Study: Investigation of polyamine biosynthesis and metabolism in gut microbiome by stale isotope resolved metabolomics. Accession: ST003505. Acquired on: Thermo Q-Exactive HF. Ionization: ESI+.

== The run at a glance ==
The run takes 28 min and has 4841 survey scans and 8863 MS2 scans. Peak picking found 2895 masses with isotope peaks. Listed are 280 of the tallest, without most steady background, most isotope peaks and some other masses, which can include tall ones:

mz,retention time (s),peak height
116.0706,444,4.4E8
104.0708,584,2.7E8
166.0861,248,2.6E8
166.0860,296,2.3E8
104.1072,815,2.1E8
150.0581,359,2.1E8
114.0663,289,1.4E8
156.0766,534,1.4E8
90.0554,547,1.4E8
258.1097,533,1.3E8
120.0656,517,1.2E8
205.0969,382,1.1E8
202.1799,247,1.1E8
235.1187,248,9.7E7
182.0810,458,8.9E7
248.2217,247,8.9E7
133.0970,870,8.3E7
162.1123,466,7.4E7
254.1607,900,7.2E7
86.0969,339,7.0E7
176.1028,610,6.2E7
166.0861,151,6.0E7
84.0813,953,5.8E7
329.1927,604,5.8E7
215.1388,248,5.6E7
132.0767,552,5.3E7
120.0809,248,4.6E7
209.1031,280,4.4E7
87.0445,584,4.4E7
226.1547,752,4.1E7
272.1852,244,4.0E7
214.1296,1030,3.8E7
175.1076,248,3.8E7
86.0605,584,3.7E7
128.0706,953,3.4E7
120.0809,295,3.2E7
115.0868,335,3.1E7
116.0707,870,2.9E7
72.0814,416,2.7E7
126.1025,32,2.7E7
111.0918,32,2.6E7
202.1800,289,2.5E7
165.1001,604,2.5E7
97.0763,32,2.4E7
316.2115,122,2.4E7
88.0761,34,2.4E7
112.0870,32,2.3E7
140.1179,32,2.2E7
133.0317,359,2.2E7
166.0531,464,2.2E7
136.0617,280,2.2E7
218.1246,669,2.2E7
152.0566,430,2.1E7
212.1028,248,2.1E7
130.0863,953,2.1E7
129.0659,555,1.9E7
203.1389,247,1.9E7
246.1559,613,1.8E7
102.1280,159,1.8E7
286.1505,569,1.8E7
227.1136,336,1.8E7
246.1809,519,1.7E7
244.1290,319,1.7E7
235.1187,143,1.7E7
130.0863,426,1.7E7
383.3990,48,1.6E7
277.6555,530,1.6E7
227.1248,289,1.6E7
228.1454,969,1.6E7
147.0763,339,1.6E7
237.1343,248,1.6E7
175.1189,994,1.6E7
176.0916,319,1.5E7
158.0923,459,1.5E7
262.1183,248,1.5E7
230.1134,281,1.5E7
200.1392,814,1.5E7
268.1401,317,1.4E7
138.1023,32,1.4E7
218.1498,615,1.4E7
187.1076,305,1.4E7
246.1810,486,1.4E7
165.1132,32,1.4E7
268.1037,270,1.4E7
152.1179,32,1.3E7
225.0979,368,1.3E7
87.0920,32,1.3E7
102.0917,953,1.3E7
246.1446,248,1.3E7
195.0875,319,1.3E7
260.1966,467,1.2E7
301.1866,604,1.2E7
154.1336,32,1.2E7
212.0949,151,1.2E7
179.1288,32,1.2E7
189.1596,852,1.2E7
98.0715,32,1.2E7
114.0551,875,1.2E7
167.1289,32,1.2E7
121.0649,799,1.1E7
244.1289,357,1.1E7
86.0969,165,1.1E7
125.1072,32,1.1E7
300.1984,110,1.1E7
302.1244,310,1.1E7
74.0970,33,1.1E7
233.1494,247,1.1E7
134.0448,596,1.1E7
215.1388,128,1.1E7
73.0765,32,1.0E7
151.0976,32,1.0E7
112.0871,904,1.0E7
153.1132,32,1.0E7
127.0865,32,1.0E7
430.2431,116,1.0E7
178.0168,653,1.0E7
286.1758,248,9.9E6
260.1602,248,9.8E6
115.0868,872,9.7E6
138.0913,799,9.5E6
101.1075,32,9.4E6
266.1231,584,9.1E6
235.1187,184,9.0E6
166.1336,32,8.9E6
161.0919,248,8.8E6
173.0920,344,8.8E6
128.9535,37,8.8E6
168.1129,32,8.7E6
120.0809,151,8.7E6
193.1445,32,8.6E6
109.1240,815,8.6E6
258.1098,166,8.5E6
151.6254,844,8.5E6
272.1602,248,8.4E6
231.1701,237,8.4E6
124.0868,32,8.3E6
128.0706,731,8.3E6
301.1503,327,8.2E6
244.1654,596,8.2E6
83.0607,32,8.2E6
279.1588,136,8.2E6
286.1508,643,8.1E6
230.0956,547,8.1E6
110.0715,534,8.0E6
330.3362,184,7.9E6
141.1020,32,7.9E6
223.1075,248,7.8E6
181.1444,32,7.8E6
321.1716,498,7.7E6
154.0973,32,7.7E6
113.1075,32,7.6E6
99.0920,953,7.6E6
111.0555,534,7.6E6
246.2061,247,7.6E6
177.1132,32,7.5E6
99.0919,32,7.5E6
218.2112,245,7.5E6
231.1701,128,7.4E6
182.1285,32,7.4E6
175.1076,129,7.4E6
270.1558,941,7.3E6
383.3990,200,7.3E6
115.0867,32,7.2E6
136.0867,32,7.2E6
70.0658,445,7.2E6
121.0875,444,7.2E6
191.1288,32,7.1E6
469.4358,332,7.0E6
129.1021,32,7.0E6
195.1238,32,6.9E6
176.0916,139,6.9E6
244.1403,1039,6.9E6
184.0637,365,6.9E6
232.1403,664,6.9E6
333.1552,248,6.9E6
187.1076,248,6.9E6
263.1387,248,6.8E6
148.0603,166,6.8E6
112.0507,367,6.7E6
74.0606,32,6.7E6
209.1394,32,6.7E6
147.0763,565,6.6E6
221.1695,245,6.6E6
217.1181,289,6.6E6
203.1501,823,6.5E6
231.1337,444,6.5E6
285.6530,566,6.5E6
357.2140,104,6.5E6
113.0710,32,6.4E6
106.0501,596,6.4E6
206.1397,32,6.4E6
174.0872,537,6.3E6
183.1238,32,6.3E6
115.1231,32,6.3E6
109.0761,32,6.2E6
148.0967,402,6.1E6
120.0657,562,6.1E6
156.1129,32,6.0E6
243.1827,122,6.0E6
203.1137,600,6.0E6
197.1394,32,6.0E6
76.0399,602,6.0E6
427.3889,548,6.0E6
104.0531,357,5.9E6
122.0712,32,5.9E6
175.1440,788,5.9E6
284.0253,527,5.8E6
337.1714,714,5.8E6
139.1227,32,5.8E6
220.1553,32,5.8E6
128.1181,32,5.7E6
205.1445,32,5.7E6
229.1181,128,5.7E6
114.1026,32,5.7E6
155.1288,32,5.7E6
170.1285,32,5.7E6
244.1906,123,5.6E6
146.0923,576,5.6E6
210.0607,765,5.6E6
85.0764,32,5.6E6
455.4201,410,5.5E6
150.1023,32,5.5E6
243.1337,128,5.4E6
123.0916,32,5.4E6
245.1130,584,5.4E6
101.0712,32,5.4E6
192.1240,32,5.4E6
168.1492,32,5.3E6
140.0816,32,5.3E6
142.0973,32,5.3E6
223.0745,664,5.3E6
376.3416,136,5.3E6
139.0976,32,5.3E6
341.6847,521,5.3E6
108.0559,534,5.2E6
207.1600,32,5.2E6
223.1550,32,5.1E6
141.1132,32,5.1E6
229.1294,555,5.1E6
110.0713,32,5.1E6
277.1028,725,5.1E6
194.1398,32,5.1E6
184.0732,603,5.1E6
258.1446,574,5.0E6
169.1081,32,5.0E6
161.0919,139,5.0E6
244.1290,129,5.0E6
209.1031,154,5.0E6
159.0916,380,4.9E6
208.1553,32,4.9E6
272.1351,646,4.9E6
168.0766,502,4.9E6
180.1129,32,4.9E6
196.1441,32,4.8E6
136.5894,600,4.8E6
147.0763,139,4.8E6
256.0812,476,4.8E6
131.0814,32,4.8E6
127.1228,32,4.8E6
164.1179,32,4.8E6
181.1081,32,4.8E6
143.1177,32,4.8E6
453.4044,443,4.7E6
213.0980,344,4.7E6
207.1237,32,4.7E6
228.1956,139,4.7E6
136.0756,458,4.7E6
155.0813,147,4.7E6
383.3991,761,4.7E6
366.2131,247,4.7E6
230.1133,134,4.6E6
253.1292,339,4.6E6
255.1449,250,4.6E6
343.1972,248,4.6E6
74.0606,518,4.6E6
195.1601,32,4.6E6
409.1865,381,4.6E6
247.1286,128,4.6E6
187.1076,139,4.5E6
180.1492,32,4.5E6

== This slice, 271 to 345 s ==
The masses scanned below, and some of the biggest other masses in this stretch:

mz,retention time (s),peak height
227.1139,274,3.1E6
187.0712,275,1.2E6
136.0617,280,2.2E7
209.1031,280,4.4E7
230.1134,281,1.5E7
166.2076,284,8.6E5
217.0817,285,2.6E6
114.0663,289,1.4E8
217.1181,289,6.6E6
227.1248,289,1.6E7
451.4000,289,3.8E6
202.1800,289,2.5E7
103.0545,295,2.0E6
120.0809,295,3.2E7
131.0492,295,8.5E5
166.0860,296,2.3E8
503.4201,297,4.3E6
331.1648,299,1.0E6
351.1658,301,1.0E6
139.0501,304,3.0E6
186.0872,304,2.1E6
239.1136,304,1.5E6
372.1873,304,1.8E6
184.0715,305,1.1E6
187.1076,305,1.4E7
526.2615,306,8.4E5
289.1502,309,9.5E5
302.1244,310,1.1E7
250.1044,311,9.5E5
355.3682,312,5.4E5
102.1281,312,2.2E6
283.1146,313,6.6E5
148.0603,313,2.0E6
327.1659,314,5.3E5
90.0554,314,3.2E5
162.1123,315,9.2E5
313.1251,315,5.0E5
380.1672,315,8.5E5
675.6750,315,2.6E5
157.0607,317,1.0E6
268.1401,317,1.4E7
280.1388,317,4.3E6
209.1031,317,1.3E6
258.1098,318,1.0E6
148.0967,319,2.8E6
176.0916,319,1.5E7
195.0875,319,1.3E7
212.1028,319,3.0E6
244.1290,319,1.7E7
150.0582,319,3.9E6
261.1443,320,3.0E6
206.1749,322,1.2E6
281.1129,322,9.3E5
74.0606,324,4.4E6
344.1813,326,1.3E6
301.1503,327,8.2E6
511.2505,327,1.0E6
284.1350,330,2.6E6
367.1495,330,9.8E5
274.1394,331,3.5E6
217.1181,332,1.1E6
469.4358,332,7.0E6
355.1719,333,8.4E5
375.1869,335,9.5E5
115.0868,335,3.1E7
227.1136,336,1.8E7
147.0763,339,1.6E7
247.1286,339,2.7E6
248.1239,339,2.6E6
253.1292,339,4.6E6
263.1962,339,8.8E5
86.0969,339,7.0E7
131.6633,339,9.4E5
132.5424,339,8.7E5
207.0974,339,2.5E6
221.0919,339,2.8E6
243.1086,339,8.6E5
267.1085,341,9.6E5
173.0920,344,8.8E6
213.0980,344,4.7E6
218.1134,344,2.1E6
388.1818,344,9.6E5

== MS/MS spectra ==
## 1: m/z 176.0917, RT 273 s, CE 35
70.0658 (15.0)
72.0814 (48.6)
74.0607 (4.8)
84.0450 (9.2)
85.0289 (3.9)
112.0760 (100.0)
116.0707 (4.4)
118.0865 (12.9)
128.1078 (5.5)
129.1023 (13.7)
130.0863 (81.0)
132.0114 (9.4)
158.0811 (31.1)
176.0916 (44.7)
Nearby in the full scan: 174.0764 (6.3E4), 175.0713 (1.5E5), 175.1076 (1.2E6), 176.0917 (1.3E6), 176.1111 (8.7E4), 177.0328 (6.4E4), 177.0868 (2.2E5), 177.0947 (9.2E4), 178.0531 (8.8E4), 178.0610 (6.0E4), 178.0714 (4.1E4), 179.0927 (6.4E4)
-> Likely formula C7H13NO4 ([M+H]+, ion C7H14NO4+). Confidence 0.98. Class: Carboxylic acids and derivatives.
Peak formulas, by exact mass:
  176.0916 C7H14NO4+ (precursor)
  158.0811 C7H12NO3+ (H2O lost)
  130.0863 C6H12NO2+ (CH2O2 lost)
  118.0865 C5H12NO2+ (C2H2O2 lost)
  116.0707 C5H10NO2+ (C2H4O2 lost)
  112.0760 C6H10NO+ (CH2O2 + H2O lost)
  84.0450 C4H6NO+ (C3H8O3 lost)
  74.0607 C3H8NO+ (C4H6O3 lost)
  72.0814 C4H10N+ (C3H4O4 lost)
  70.0658 C4H8N+ (C3H6O4 lost)

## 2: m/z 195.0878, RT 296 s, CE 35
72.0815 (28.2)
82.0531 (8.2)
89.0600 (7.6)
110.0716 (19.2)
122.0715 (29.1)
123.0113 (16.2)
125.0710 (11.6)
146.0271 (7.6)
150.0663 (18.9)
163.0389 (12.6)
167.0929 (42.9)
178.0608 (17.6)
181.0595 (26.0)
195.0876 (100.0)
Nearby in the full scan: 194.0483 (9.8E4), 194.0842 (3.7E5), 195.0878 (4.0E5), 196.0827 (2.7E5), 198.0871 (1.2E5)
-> Likely formula C8H10N4O2 ([M+H]+, ion C8H11N4O2+). Confidence 0.92. Class: Carboxylic acids and derivatives.
Peak formulas, by exact mass:
  195.0876 C8H11N4O2+ (precursor)
  178.0608 C8H8N3O2+ (NH3 lost)
  167.0929 C7H11N4O+ (CO lost)
  163.0389 C7H5N3O2+•
  150.0663 C7H8N3O+ (CH3NO lost)
  125.0710 C6H9N2O+ (C2H2N2O lost)
  122.0715 C6H8N3+ (C2H3NO2 lost)
  110.0716 C5H8N3+ (C3H3NO2 lost)
Possible structures for C8H10N4O2 [M+H]+ (probability):
  Cyclo(-Gly-His), O=C1CNC(=O)C(Cc2cnc[nH]2)N1 44%
  something else 56%

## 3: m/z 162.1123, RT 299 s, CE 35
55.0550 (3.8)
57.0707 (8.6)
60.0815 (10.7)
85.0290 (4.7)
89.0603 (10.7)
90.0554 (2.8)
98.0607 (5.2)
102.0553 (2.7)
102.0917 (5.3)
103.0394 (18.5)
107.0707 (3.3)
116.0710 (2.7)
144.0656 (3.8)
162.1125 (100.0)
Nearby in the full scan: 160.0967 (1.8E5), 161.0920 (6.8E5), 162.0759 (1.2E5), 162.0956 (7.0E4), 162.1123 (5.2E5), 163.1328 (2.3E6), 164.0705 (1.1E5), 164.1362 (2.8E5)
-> The ion is C7H16NO3+. Confidence 1.00. Class: Organonitrogen compounds.
Peak formulas, by exact mass:
  162.1125 C7H16NO3+ (precursor)
  116.0710 C5H10NO2+ (C2H6O lost)
  107.0707 C4H11O3+ (C3H5N lost)
  103.0394 C4H7O3+ (C3H9N lost)
  102.0917 C5H12NO+ (C2H4O2 lost)
  102.0553 C4H8NO2+ (C3H8O lost)
  98.0607 C5H8NO+
  90.0554 C3H8NO2+ (C4H8O lost)
  89.0603 C4H9O2+ (C3H7NO lost)
  85.0290 C4H5O2+
  60.0815 C3H10N+ (C4H6O3 lost)
  57.0707 C4H9+ (C3H7NO3 lost)
  55.0550 C4H7+ (C3H9NO3 lost)

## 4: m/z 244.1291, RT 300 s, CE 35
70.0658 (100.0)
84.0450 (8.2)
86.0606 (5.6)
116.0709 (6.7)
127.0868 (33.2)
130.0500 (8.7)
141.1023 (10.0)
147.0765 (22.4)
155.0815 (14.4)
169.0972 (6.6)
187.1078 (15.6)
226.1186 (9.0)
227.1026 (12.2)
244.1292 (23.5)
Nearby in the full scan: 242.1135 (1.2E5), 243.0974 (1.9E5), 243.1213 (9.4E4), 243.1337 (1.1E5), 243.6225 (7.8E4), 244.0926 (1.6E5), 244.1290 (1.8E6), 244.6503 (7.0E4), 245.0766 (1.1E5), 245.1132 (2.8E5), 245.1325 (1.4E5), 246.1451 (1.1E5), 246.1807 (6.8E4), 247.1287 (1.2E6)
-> The ion is C10H18N3O4+. Confidence 1.00.
Peak formulas, by exact mass:
  244.1292 C10H18N3O4+ (precursor)
  227.1026 C10H15N2O4+ (NH3 lost)
  226.1186 C10H16N3O3+ (H2O lost)
  187.1078 C8H15N2O3+ (C2H3NO lost)
  169.0972 C8H13N2O2+ (C2H5NO2 lost)
  155.0815 C7H11N2O2+ (C3H7NO2 lost)
  147.0765 C5H11N2O3+ (C5H7NO lost)
  141.1023 C7H13N2O+ (C3H5NO3 lost)
  130.0500 C5H8NO3+ (C5H10N2O lost)
  127.0868 C6H11N2O+ (C4H7NO3 lost)
  116.0709 C5H10NO2+ (C5H8N2O2 lost)
  86.0606 C4H8NO+ (C6H10N2O3 lost)
  84.0450 C4H6NO+ (C6H12N2O3 lost)
  70.0658 C4H8N+ (C6H10N2O4 lost)

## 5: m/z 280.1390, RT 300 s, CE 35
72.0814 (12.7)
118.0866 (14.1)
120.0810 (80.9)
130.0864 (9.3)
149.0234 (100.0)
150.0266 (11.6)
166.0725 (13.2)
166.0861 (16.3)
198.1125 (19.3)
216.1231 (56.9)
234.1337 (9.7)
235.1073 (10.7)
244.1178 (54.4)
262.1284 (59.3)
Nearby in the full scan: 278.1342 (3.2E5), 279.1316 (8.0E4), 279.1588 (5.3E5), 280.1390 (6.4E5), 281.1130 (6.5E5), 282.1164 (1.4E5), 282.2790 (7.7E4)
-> Likely formula C11H21NO7 ([M+H]+, ion C11H22NO7+). Confidence 0.98.
Peak formulas, by exact mass:
  262.1284 C11H20NO6+ (H2O lost)
  244.1178 C11H18NO5+ (2 H2O lost)
  234.1337 C10H20NO5+ (CH2O2 lost)
  216.1231 C10H18NO4+ (CH2O2 + H2O lost)
  198.1125 C10H16NO3+
  166.0861 C9H12NO2+
  149.0234 C8H5O3+
  130.0864 C6H12NO2+ (C5H10O5 lost)
  120.0810 C8H10N+
  118.0866 C5H12NO2+ (C6H10O5 lost)
  72.0814 C4H10N+

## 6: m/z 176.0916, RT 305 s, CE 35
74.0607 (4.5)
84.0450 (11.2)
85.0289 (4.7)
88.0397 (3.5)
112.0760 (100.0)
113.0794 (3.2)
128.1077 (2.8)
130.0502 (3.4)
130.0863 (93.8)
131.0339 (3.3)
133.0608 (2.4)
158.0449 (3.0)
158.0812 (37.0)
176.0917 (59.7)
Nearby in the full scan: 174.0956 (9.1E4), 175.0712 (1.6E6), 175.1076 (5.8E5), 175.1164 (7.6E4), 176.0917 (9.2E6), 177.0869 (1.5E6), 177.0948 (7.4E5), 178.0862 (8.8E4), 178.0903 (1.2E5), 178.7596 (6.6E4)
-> [M+H]+ of C7H13NO4; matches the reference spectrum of CCNC(CCC(=O)O)C(=O)O.
Peak formulas, by exact mass:
  176.0917 C7H14NO4+ (precursor)
  158.0812 C7H12NO3+ (H2O lost)
  131.0339 C5H7O4+ (C2H7N lost)
  130.0863 C6H12NO2+ (CH2O2 lost)
  130.0502 C5H8NO3+ (C2H6O lost)
  112.0760 C6H10NO+ (CH2O2 + H2O lost)
  85.0289 C4H5O2+ (C3H9NO2 lost)
  84.0450 C4H6NO+ (C3H8O3 lost)

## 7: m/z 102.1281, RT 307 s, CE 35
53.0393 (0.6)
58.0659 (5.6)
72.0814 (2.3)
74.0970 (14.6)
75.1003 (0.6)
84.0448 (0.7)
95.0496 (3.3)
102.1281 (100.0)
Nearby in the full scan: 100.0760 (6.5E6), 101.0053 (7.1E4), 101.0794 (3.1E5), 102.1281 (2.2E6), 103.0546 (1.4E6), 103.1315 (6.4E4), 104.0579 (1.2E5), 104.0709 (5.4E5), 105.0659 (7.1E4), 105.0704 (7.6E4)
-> Likely formula C6H15N ([M+H]+, ion C6H16N+). Confidence 0.91. Class: Organonitrogen compounds.
Peak formulas, by exact mass:
  102.1281 C6H16N+ (precursor)
  74.0970 C4H12N+ (C2H4 lost)
  72.0814 C4H10N+ (C2H6 lost)
  58.0659 C3H8N+ (C3H8 lost)
Possible structures for C6H15N [M+H]+ (probability):
  Triethylamine, CCN(CC)CC 44%
  something else 56%

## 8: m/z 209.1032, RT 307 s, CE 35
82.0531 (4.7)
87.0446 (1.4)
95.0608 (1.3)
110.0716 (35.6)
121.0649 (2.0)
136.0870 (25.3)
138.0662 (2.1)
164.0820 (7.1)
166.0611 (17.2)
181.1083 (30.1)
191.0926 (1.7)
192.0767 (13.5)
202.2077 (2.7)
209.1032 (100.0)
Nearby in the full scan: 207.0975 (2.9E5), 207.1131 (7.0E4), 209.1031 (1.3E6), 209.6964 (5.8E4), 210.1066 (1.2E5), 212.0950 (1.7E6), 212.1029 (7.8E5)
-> The ion is C9H13N4O2+. Confidence 1.00.
Peak formulas, by exact mass:
  209.1032 C9H13N4O2+ (precursor)
  192.0767 C9H10N3O2+ (NH3 lost)
  191.0926 C9H11N4O+ (H2O lost)
  181.1083 C8H13N4O+ (CO lost)
  166.0611 C7H8N3O2+ (C2H5N lost)
  164.0820 C8H10N3O+ (CH3NO lost)
  138.0662 C6H8N3O+ (C3H5NO lost)
  136.0870 C7H10N3+ (C2H3NO2 lost)
  110.0716 C5H8N3+ (C4H5NO2 lost)

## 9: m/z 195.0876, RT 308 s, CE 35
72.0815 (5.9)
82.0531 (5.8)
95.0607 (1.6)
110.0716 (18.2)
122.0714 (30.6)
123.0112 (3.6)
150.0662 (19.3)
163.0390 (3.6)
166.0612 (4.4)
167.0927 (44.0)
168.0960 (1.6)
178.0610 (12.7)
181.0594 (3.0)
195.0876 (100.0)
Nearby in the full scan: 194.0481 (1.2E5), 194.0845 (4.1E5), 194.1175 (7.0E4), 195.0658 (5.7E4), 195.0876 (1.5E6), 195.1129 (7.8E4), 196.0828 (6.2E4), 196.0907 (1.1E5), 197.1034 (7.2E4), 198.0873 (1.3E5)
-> The ion is C8H11N4O2+. May be an in-source fragment. Confidence 1.00.
Peak formulas, by exact mass:
  195.0876 C8H11N4O2+ (precursor)
  178.0610 C8H8N3O2+ (NH3 lost)
  167.0927 C7H11N4O+ (CO lost)
  166.0612 C7H8N3O2+ (CH3N lost)
  150.0662 C7H8N3O+ (CH3NO lost)
  122.0714 C6H8N3+ (C2H3NO2 lost)
  110.0716 C5H8N3+ (C3H3NO2 lost)

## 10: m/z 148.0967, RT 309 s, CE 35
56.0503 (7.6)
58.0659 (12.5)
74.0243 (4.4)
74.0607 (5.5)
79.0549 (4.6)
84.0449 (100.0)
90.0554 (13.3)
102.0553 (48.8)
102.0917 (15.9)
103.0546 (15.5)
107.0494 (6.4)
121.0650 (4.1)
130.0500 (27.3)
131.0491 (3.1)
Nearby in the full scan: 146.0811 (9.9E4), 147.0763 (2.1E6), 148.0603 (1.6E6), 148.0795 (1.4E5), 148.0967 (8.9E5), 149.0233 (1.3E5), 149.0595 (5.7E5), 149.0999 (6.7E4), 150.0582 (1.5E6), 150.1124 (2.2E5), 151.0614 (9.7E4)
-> The ion is C6H14NO3+. Confidence 1.00. Class: Carboxylic acids and derivatives.
Peak formulas, by exact mass:
  102.0917 C5H12NO+ (CH2O2 lost)
  102.0553 C4H8NO2+ (C2H6O lost)
  90.0554 C3H8NO2+ (C3H6O lost)
  84.0449 C4H6NO+
  74.0607 C3H8NO+ (C3H6O2 lost)
  74.0243 C2H4NO2+ (C4H10O lost)
  58.0659 C3H8N+ (C3H6O3 lost)
  56.0503 C3H6N+ (C3H8O3 lost)

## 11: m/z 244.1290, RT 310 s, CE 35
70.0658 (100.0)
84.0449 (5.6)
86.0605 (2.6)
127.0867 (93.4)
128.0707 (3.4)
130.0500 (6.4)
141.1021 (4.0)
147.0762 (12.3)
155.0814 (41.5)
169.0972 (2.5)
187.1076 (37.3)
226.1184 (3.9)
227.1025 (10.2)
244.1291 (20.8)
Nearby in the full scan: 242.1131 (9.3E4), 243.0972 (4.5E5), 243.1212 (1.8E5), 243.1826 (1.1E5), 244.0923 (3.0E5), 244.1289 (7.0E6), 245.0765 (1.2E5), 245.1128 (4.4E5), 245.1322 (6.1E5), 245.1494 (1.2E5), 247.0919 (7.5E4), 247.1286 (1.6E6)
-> The ion is C10H18N3O4+. Confidence 1.00. Class: Polypeptides.
Peak formulas, by exact mass:
  244.1291 C10H18N3O4+ (precursor)
  227.1025 C10H15N2O4+ (NH3 lost)
  187.1076 C8H15N2O3+ (C2H3NO lost)
  155.0814 C7H11N2O2+ (C3H7NO2 lost)
  147.0762 C5H11N2O3+ (C5H7NO lost)
  130.0500 C5H8NO3+ (C5H10N2O lost)
  127.0867 C6H11N2O+ (C4H7NO3 lost)
  84.0449 C4H6NO+ (C6H12N2O3 lost)
  70.0658 C4H8N+ (C6H10N2O4 lost)

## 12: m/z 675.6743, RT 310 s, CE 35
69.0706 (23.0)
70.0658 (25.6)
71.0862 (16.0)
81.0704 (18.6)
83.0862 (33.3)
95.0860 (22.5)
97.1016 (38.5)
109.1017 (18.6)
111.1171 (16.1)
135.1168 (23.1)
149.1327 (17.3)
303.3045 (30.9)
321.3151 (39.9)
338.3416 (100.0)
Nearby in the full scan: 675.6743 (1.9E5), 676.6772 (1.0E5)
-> The ion is C44H87N2O2+. Confidence 0.99. Class: Fatty Acyls.
Peak formulas, by exact mass:
  338.3416 C22H44NO+
  321.3151 C22H41O+
  303.3045 C22H39+
  149.1327 C11H17+
  135.1168 C10H15+
  111.1171 C8H15+
  109.1017 C8H13+
  97.1016 C7H13+
  95.0860 C7H11+
  83.0862 C6H11+
  81.0704 C6H9+
  71.0862 C5H11+
  70.0658 C4H8N+
  69.0706 C5H9+

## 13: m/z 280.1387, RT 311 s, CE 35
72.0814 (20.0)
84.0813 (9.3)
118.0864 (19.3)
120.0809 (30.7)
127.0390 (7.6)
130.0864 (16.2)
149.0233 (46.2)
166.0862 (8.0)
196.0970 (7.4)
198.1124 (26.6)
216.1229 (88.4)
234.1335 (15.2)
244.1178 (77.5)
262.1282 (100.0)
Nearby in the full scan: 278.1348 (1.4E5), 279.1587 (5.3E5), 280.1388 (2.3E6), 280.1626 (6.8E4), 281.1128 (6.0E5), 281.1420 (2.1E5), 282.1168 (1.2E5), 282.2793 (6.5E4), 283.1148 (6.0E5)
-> Likely formula C11H21NO7 ([M+H]+, ion C11H22NO7+). Confidence 1.00.
Peak formulas, by exact mass:
  262.1282 C11H20NO6+ (H2O lost)
  244.1178 C11H18NO5+ (2 H2O lost)
  234.1335 C10H20NO5+ (CH2O2 lost)
  216.1229 C10H18NO4+ (CH2O2 + H2O lost)
  198.1124 C10H16NO3+
  196.0970 C10H14NO3+
  166.0862 C9H12NO2+
  149.0233 C8H5O3+
  130.0864 C6H12NO2+ (C5H10O5 lost)
  127.0390 C6H7O3+
  120.0809 C8H10N+
  118.0864 C5H12NO2+ (C6H10O5 lost)
  84.0813 C5H10N+ (C6H12O7 lost)
  72.0814 C4H10N+

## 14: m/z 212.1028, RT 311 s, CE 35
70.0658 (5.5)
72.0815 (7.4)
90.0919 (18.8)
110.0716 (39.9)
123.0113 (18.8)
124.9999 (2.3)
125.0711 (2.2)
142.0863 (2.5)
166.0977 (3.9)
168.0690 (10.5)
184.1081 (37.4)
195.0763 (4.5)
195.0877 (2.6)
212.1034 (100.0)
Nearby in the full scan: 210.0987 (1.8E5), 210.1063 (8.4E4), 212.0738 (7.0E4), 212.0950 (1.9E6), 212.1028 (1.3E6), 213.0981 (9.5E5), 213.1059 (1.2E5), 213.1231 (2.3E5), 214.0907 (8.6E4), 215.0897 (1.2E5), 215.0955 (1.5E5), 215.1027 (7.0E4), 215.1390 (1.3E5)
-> Precursor loses CO to 184.1081. By mass alone: 166.0977 C8H12N3O+, 142.0863 C7H12NO2+, 125.0711 C6H9N2O+, 110.0716 C5H8N3+, 90.0919 C4H12NO+, 72.0815 C4H10N+, 70.0658 C4H8N+. The spectrum may be mixed.

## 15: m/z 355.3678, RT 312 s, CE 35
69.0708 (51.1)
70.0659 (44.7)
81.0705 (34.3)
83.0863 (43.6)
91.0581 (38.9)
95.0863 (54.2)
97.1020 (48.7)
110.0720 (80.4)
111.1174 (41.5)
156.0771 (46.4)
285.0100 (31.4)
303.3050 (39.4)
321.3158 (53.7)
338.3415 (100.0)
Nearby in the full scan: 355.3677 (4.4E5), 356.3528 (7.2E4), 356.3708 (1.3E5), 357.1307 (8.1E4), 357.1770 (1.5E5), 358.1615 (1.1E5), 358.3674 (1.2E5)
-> The ion is C22H47N2O+. Confidence 0.94.
Peak formulas, by exact mass:
  338.3415 C22H44NO+ (NH3 lost)
  111.1174 C8H15+
  97.1020 C7H13+
  95.0863 C7H11+
  83.0863 C6H11+
  81.0705 C6H9+
  70.0659 C4H8N+
  69.0708 C5H9+

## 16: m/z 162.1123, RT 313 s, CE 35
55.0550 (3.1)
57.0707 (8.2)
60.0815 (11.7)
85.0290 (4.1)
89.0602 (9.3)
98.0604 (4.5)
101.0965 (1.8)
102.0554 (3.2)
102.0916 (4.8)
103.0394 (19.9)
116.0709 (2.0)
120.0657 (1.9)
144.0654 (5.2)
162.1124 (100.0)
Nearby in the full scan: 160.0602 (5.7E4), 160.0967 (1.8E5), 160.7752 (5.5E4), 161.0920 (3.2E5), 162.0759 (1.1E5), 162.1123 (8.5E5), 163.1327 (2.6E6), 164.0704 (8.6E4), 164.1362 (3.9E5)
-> The ion is C7H16NO3+. Confidence 1.00. Class: Organonitrogen compounds.
Peak formulas, by exact mass:
  162.1124 C7H16NO3+ (precursor)
  120.0657 C4H10NO3+ (C3H6 lost)
  116.0709 C5H10NO2+ (C2H6O lost)
  103.0394 C4H7O3+ (C3H9N lost)
  102.0916 C5H12NO+ (C2H4O2 lost)
  102.0554 C4H8NO2+ (C3H8O lost)
  101.0965 C6H13O+ (CH3NO2 lost)
  98.0604 C5H8NO+
  89.0602 C4H9O2+ (C3H7NO lost)
  85.0290 C4H5O2+
  60.0815 C3H10N+ (C4H6O3 lost)
  57.0707 C4H9+ (C3H7NO3 lost)
  55.0550 C4H7+ (C3H9NO3 lost)

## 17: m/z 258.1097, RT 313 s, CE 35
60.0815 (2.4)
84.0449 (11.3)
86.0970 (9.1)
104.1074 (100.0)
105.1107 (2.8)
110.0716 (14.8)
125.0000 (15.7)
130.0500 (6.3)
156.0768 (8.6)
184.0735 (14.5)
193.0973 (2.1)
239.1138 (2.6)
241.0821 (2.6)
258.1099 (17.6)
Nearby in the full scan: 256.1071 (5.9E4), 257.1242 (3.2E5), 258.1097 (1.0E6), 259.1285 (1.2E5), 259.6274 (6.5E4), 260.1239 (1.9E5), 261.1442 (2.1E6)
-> Level 3: C8H20NO6P | [M+H]+ | Glycero-3-phosphocholine or isomer | C[N+](C)(C)CCOP(=O)([O-])OCC(O)CO.
Peak formulas, by exact mass:
  258.1099 C8H21NO6P+ (precursor)
  184.0735 C5H15NO4P+ (C3H6O2 lost)
  125.0000 C2H6O4P+ (C6H15NO2 lost)
  104.1074 C5H14NO+ (C3H7O5P lost)
  86.0970 C5H12N+ (C3H9O6P lost)
  60.0815 C3H10N+ (C5H11O6P lost)

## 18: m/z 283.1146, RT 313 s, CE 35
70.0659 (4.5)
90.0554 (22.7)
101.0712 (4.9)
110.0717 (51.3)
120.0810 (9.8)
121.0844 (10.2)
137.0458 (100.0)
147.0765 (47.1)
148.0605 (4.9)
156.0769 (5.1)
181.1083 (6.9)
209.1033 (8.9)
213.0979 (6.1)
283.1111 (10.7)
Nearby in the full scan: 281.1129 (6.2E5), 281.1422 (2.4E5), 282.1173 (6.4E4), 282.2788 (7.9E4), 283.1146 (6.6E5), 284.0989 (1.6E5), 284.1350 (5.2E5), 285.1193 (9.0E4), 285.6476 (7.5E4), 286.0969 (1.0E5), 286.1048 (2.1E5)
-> By mass alone: 156.0769 C6H10N3O2+, 147.0765 C5H11N2O3+, 137.0458 C5H5N4O+, 110.0717 C5H8N3+, 90.0554 C3H8NO2+. Tentative formulas, best first: C10H15N6O4+, score 0.37.

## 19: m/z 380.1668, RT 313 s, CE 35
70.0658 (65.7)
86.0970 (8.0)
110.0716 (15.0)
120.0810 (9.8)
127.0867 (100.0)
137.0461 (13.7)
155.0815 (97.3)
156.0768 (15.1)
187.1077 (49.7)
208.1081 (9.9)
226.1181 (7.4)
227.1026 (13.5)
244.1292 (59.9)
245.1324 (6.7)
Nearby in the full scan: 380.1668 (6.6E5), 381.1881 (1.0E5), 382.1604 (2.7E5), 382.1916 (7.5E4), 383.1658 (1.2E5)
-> By mass alone: 156.0768 C6H10N3O2+, 155.0815 C7H11N2O2+, 137.0461 C5H5N4O+, 127.0867 C6H11N2O+, 120.0810 C8H10N+, 110.0716 C5H8N3+, 86.0970 C5H12N+, 70.0658 C4H8N+.

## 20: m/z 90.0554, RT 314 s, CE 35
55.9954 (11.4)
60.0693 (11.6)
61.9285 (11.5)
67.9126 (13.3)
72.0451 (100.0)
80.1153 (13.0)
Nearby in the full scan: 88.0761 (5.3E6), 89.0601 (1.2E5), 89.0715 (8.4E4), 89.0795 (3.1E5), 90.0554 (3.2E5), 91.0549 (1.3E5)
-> Precursor loses H2O to 72.0451. By mass alone: 72.0451 C3H6NO+.

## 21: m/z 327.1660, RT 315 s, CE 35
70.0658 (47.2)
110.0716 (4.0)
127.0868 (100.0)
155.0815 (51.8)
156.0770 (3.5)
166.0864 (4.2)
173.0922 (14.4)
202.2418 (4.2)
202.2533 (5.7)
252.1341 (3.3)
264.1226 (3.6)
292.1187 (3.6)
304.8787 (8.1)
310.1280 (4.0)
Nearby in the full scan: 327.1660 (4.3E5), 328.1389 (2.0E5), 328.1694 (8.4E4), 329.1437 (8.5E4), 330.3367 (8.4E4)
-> Likely formula C14H22N4O5 ([M+H]+, ion C14H23N4O5+). Confidence 0.97.
Peak formulas, by exact mass:
  173.0922 C7H13N2O3+ (C7H10N2O2 lost)
  166.0864 C9H12NO2+ (C5H11N3O3 lost)
  155.0815 C7H11N2O2+ (C7H12N2O3 lost)
  127.0868 C6H11N2O+
  70.0658 C4H8N+
Possible structures for C14H22N4O5 [M+H]+ (probability):
  NCC(=O)N1CCCC1C(=O)N1CCCC1C(=O)NCC(=O)O (in silico) 15%
  something else 85%

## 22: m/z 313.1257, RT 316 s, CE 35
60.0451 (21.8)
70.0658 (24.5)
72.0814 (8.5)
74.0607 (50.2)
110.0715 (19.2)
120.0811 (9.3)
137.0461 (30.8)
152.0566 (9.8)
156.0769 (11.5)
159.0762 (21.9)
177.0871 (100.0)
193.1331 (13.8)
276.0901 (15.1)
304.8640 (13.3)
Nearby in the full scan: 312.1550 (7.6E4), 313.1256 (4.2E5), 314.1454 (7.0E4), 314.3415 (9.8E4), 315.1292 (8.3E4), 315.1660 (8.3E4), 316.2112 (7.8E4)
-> By mass alone: 156.0769 C6H10N3O2+, 137.0461 C5H5N4O+, 120.0811 C8H10N+, 110.0715 C5H8N3+, 74.0607 C3H8NO+, 72.0814 C4H10N+, 70.0658 C4H8N+.

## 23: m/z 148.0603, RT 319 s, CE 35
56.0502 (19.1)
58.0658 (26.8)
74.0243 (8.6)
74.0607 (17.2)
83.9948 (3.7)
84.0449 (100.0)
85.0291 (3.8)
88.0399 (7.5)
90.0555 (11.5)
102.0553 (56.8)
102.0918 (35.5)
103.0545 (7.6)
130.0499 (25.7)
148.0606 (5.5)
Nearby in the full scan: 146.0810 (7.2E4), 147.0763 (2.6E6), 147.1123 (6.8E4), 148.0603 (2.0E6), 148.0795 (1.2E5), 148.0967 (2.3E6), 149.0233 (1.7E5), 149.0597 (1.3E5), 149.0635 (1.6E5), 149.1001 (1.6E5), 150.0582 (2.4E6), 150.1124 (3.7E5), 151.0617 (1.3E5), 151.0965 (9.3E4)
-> The ion is C5H10NO4+. Confidence 1.00. Class: Carboxylic acids and derivatives. May be an in-source fragment.
Peak formulas, by exact mass:
  148.0606 C5H10NO4+ (precursor)
  130.0499 C5H8NO3+ (H2O lost)
  102.0553 C4H8NO2+ (CH2O2 lost)
  90.0555 C3H8NO2+ (C2H2O2 lost)
  88.0399 C3H6NO2+ (C2H4O2 lost)
  84.0449 C4H6NO+ (CH2O2 + H2O lost)
  74.0607 C3H8NO+ (C2H2O3 lost)
  74.0243 C2H4NO2+ (C3H6O2 lost)
  58.0658 C3H8N+ (C2H2O4 lost)
  56.0502 C3H6N+ (C2H4O4 lost)

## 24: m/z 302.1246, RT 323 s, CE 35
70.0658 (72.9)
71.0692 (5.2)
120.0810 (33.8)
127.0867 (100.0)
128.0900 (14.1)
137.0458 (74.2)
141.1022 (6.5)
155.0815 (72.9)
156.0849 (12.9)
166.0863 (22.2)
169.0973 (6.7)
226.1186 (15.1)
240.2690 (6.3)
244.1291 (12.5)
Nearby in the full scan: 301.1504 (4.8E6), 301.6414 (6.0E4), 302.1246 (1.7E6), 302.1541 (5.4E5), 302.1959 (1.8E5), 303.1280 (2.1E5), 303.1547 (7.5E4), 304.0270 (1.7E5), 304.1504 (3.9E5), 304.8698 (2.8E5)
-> Tentative formulas, best first: C14H16N5O3+, score 0.72. If right, neutral C14H15N5O3, [M+H]+. Under C14H16N5O3+: fragments: 169.0973 C8H13N2O2+, 166.0863 C9H12NO2+, 155.0815 C7H11N2O2+, 137.0458 C5H5N4O+, 127.0867 C6H11N2O+, 120.0810 C8H10N+, 70.0658 C4H8N+.

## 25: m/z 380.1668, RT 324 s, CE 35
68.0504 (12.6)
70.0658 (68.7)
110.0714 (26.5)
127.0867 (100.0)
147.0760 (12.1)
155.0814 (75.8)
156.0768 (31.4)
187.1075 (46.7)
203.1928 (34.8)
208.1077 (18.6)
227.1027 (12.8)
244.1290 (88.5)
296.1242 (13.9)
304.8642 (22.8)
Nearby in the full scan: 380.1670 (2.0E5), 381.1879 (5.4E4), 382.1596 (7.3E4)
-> By mass alone: 156.0768 C6H10N3O2+, 155.0814 C7H11N2O2+, 127.0867 C6H11N2O+, 110.0714 C5H8N3+, 70.0658 C4H8N+.

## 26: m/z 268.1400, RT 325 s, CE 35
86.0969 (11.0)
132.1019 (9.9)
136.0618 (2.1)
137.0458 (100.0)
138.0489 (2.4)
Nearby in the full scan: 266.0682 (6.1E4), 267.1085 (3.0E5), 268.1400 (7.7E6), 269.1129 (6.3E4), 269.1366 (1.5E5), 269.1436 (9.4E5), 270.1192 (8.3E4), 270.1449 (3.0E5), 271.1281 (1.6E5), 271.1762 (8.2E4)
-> Likely formula C11H17N5O3 ([M+H]+, ion C11H18N5O3+). Confidence 0.90. Class: Carboxylic acids and derivatives.
Peak formulas, by exact mass:
  137.0458 C5H5N4O+ (C6H13NO2 lost)
  132.1019 C6H14NO2+ (C5H4N4O lost)
  86.0969 C5H12N+ (C6H6N4O3 lost)

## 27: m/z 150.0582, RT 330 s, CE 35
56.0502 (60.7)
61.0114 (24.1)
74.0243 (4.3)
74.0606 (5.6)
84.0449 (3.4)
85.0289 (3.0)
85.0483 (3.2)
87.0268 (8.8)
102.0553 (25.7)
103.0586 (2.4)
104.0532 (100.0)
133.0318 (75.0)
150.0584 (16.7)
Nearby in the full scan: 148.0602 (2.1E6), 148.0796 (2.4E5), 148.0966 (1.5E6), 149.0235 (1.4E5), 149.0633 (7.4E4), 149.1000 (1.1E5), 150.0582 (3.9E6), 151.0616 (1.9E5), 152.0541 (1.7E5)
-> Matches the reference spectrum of Methionine. Formula C5H11NO2S, ion [M+H]+, structure CSCCC(N)C(=O)O. Stereochemistry is not determined.
Peak formulas, by exact mass:
  150.0584 C5H12NO2S+ (precursor)
  133.0318 C5H9O2S+ (NH3 lost)
  104.0532 C4H10NS+ (CH2O2 lost)
  102.0553 C4H8NO2+ (CH4S lost)
  87.0268 C4H7S+ (CH5NO2 lost)
  85.0289 C4H5O2+
  84.0449 C4H6NO+
  74.0606 C3H8NO+ (C2H4OS lost)
  74.0243 C2H4NO2+ (C3H8S lost)
  61.0114 C2H5S+ (C3H7NO2 lost)
  56.0502 C3H6N+ (C2H6O2S lost)

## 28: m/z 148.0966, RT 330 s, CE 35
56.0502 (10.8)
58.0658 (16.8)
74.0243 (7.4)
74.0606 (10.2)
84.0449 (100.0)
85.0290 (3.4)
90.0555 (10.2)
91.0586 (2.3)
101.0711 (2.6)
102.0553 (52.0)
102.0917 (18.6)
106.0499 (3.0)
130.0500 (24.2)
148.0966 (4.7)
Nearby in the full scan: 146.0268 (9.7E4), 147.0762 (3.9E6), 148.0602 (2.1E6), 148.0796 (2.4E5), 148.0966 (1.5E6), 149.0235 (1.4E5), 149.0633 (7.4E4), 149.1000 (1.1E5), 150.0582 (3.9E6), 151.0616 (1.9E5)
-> The ion is C6H14NO3+. Confidence 1.00. Class: Carboxylic acids and derivatives.
Peak formulas, by exact mass:
  148.0966 C6H14NO3+ (precursor)
  102.0917 C5H12NO+ (CH2O2 lost)
  102.0553 C4H8NO2+ (C2H6O lost)
  90.0555 C3H8NO2+ (C3H6O lost)
  84.0449 C4H6NO+
  74.0606 C3H8NO+ (C3H6O2 lost)
  74.0243 C2H4NO2+ (C4H10O lost)
  58.0658 C3H8N+ (C3H6O3 lost)
  56.0502 C3H6N+ (C3H8O3 lost)

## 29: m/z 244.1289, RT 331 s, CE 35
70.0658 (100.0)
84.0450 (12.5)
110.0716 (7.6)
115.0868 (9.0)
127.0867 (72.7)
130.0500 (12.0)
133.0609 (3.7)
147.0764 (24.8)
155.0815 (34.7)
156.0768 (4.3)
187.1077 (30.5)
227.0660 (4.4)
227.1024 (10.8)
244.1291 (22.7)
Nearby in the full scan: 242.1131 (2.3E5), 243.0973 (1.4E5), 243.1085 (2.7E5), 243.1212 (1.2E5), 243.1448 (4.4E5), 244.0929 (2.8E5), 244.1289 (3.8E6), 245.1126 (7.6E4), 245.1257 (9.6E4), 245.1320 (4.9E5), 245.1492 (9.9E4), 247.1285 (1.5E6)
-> Likely formula C10H17N3O4 ([M+H]+, ion C10H18N3O4+). Confidence 0.98.
Peak formulas, by exact mass:
  244.1291 C10H18N3O4+ (precursor)
  227.1024 C10H15N2O4+ (NH3 lost)
  187.1077 C8H15N2O3+ (C2H3NO lost)
  156.0768 C6H10N3O2+ (C4H8O2 lost)
  155.0815 C7H11N2O2+ (C3H7NO2 lost)
  147.0764 C5H11N2O3+ (C5H7NO lost)
  130.0500 C5H8NO3+ (C5H10N2O lost)
  127.0867 C6H11N2O+ (C4H7NO3 lost)
  115.0868 C5H11N2O+ (C5H7NO3 lost)
  110.0716 C5H8N3+ (C5H10O4 lost)
  84.0450 C4H6NO+ (C6H12N2O3 lost)
  70.0658 C4H8N+ (C6H10N2O4 lost)

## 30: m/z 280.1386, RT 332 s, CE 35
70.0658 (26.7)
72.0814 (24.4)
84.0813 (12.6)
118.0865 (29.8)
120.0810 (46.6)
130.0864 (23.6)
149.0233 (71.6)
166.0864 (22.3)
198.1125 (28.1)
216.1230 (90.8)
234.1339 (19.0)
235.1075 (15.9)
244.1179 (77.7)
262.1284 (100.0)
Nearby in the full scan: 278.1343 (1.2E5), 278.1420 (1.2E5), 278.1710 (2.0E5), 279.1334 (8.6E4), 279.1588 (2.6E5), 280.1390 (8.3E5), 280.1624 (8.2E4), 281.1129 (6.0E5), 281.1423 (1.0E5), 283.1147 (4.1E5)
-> Likely formula C11H21NO7 ([M+H]+, ion C11H22NO7+). Confidence 0.99. Class: Carboxylic acids and derivatives.
Peak formulas, by exact mass:
  262.1284 C11H20NO6+ (H2O lost)
  244.1179 C11H18NO5+ (2 H2O lost)
  234.1339 C10H20NO5+ (CH2O2 lost)
  216.1230 C10H18NO4+ (CH2O2 + H2O lost)
  198.1125 C10H16NO3+
  166.0864 C9H12NO2+
  149.0233 C8H5O3+
  130.0864 C6H12NO2+ (C5H10O5 lost)
  120.0810 C8H10N+
  118.0865 C5H12NO2+ (C6H10O5 lost)
  84.0813 C5H10N+ (C6H12O7 lost)
  72.0814 C4H10N+
  70.0658 C4H8N+

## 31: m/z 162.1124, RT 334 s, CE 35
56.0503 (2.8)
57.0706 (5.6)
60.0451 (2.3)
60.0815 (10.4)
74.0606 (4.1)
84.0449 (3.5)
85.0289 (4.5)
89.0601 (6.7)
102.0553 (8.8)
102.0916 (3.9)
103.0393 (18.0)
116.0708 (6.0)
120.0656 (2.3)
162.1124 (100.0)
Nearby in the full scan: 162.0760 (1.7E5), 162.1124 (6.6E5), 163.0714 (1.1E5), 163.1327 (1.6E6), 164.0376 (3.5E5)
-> The ion is C7H16NO3+. Confidence 1.00. Class: Organonitrogen compounds.
Peak formulas, by exact mass:
  162.1124 C7H16NO3+ (precursor)
  120.0656 C4H10NO3+ (C3H6 lost)
  116.0708 C5H10NO2+ (C2H6O lost)
  103.0393 C4H7O3+ (C3H9N lost)
  102.0916 C5H12NO+ (C2H4O2 lost)
  102.0553 C4H8NO2+ (C3H8O lost)
  89.0601 C4H9O2+ (C3H7NO lost)
  85.0289 C4H5O2+
  84.0449 C4H6NO+
  74.0606 C3H8NO+ (C4H8O2 lost)
  60.0815 C3H10N+ (C4H6O3 lost)
  60.0451 C2H6NO+ (C5H10O2 lost)
  57.0706 C4H9+ (C3H7NO3 lost)
  56.0503 C3H6N+ (C4H10O3 lost)

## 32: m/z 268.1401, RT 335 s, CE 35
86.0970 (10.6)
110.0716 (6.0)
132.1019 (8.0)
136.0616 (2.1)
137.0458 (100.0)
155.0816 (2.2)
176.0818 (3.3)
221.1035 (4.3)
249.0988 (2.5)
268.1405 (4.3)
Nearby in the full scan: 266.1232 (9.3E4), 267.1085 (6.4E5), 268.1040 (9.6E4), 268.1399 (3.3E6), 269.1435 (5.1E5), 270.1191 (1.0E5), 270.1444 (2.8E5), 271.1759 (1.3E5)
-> Best ion formula, uncertain: C11H18N5O3+. Confidence 0.53.
Peak formulas, by exact mass:
  268.1405 C11H18N5O3+ (precursor)
  221.1035 C10H13N4O2+ (CH5NO lost)
  137.0458 C5H5N4O+ (C6H13NO2 lost)
  132.1019 C6H14NO2+ (C5H4N4O lost)
  110.0716 C5H8N3+ (C6H10N2O3 lost)
  86.0970 C5H12N+ (C6H6N4O3 lost)

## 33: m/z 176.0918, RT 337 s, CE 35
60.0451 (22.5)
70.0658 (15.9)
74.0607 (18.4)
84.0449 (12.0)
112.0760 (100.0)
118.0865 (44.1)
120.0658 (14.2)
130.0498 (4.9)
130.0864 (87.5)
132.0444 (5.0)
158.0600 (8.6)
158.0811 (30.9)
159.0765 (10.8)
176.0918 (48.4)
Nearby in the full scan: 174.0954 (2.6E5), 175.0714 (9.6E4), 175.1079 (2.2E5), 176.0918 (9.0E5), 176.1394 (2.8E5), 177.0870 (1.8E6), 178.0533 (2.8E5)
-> Likely formula C7H13NO4 ([M+H]+, ion C7H14NO4+). Confidence 0.98. Class: Carboxylic acids and derivatives.
Peak formulas, by exact mass:
  176.0918 C7H14NO4+ (precursor)
  158.0811 C7H12NO3+ (H2O lost)
  130.0864 C6H12NO2+ (CH2O2 lost)
  130.0498 C5H8NO3+ (C2H6O lost)
  120.0658 C4H10NO3+ (C3H4O lost)
  118.0865 C5H12NO2+ (C2H2O2 lost)
  112.0760 C6H10NO+ (CH2O2 + H2O lost)
  84.0449 C4H6NO+ (C3H8O3 lost)
  74.0607 C3H8NO+ (C4H6O3 lost)
  70.0658 C4H8N+ (C3H6O4 lost)
  60.0451 C2H6NO+ (C5H8O3 lost)

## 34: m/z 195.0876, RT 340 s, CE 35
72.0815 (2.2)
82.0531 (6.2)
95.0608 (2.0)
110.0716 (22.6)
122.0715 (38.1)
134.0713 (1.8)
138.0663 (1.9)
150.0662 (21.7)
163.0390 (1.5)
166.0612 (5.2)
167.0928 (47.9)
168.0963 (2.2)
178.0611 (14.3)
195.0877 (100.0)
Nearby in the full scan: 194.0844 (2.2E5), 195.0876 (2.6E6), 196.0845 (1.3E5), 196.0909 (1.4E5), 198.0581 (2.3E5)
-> The ion is C8H11N4O2+. Confidence 1.00. Class: Carboxylic acids and derivatives.
Peak formulas, by exact mass:
  195.0877 C8H11N4O2+ (precursor)
  178.0611 C8H8N3O2+ (NH3 lost)
  167.0928 C7H11N4O+ (CO lost)
  166.0612 C7H8N3O2+ (CH3N lost)
  150.0662 C7H8N3O+ (CH3NO lost)
  138.0663 C6H8N3O+ (C2H3NO lost)
  122.0715 C6H8N3+ (C2H3NO2 lost)
  110.0716 C5H8N3+ (C3H3NO2 lost)
  95.0608 C5H7N2+ (C3H4N2O2 lost)

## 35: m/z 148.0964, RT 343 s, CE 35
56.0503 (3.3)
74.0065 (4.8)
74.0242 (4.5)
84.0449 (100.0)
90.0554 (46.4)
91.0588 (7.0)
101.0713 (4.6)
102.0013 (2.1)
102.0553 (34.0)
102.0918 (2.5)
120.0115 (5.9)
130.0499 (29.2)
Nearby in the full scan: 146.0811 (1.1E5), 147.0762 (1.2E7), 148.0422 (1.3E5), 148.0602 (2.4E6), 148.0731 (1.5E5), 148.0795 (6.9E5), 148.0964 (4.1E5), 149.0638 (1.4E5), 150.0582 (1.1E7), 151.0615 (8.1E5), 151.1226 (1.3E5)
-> The ion is C6H14NO3+. Confidence 1.00.
Peak formulas, by exact mass:
  102.0553 C4H8NO2+ (C2H6O lost)
  90.0554 C3H8NO2+ (C3H6O lost)
  84.0449 C4H6NO+
  74.0242 C2H4NO2+ (C4H10O lost)

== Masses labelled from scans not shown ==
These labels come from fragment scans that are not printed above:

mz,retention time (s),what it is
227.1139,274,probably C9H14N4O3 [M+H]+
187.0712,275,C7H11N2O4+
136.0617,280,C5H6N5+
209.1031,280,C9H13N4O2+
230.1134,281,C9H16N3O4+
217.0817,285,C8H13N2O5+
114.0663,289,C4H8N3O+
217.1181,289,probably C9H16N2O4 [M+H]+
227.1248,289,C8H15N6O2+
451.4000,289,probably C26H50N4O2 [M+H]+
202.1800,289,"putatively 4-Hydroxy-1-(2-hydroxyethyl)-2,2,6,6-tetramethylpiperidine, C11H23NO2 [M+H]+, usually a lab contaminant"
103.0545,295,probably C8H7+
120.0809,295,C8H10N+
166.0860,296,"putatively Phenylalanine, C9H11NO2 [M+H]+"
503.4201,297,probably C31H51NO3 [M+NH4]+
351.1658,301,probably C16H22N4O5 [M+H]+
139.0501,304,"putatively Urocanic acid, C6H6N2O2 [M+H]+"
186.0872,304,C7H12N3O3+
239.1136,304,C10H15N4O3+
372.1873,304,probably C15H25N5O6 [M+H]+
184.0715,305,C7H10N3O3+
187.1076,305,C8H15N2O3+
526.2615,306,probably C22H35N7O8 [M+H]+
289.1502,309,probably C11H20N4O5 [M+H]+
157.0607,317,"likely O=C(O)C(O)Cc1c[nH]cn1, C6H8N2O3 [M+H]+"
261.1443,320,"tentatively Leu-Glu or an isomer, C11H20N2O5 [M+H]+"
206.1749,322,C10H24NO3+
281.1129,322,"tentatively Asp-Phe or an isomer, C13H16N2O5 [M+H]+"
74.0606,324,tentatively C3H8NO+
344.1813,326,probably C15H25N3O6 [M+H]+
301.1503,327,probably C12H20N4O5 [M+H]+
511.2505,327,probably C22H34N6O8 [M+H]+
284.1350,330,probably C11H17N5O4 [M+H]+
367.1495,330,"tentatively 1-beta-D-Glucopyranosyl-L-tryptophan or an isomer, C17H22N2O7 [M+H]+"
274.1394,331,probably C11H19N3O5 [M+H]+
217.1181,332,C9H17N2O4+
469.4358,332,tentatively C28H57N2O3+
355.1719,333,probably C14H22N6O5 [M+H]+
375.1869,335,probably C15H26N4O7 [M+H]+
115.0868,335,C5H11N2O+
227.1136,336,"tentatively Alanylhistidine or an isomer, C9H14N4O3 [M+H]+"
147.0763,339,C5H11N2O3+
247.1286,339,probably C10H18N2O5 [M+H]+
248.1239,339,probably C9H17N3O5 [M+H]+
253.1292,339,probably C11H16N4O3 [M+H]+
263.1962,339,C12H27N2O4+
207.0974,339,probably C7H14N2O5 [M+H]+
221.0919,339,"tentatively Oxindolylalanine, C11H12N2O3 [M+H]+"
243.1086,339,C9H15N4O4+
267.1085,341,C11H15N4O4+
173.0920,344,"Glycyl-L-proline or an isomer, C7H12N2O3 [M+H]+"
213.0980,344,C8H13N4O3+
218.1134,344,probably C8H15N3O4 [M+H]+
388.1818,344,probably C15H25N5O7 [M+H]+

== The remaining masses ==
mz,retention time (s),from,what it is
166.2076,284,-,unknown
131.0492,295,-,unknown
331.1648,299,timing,probably [2M+H]+ of the molecule that gives 166.0860 (putatively Phenylalanine)
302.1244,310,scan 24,unknown
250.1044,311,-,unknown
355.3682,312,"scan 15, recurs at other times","C22H47N2O+ (perhaps background, or a peak's tail)"
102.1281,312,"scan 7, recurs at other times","probably C6H15N [M+H]+ (perhaps background, or a peak's tail)"
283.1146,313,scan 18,unknown
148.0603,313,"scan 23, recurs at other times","C5H10NO4+ (perhaps background, or a peak's tail)"
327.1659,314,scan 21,probably C14H22N4O5 [M+H]+
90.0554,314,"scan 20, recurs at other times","unknown (perhaps background, or a peak's tail)"
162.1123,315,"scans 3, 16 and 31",C7H16NO3+
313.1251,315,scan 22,unknown
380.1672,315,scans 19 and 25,unknown
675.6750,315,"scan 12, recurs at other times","C44H87N2O2+ (perhaps background, or a peak's tail)"
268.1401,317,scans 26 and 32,probably C11H17N5O3 [M+H]+
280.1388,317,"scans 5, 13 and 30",probably C11H21NO7 [M+H]+
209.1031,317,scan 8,C9H13N4O2+
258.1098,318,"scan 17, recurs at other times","tentatively Glycero-3-phosphocholine or an isomer, C8H20NO6P [M+H]+ (perhaps background, or a peak's tail)"
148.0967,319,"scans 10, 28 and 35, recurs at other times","C6H14NO3+ (perhaps background, or a peak's tail)"
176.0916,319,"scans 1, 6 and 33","putatively CCNC(CCC(=O)O)C(=O)O, C7H13NO4 [M+H]+"
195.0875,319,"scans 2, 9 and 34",probably C8H10N4O2 [M+H]+
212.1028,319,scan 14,unknown
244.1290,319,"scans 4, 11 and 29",probably C10H17N3O4 [M+H]+
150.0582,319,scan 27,"putatively Methionine, C5H11NO2S [M+H]+"
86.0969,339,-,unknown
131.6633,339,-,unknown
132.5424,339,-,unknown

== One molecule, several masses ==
- At 296 s, 2 masses probably come from one molecule, putatively Phenylalanine (C9H11NO2): 166.0860 [M+H]+ and 331.1648 [2M+H]+.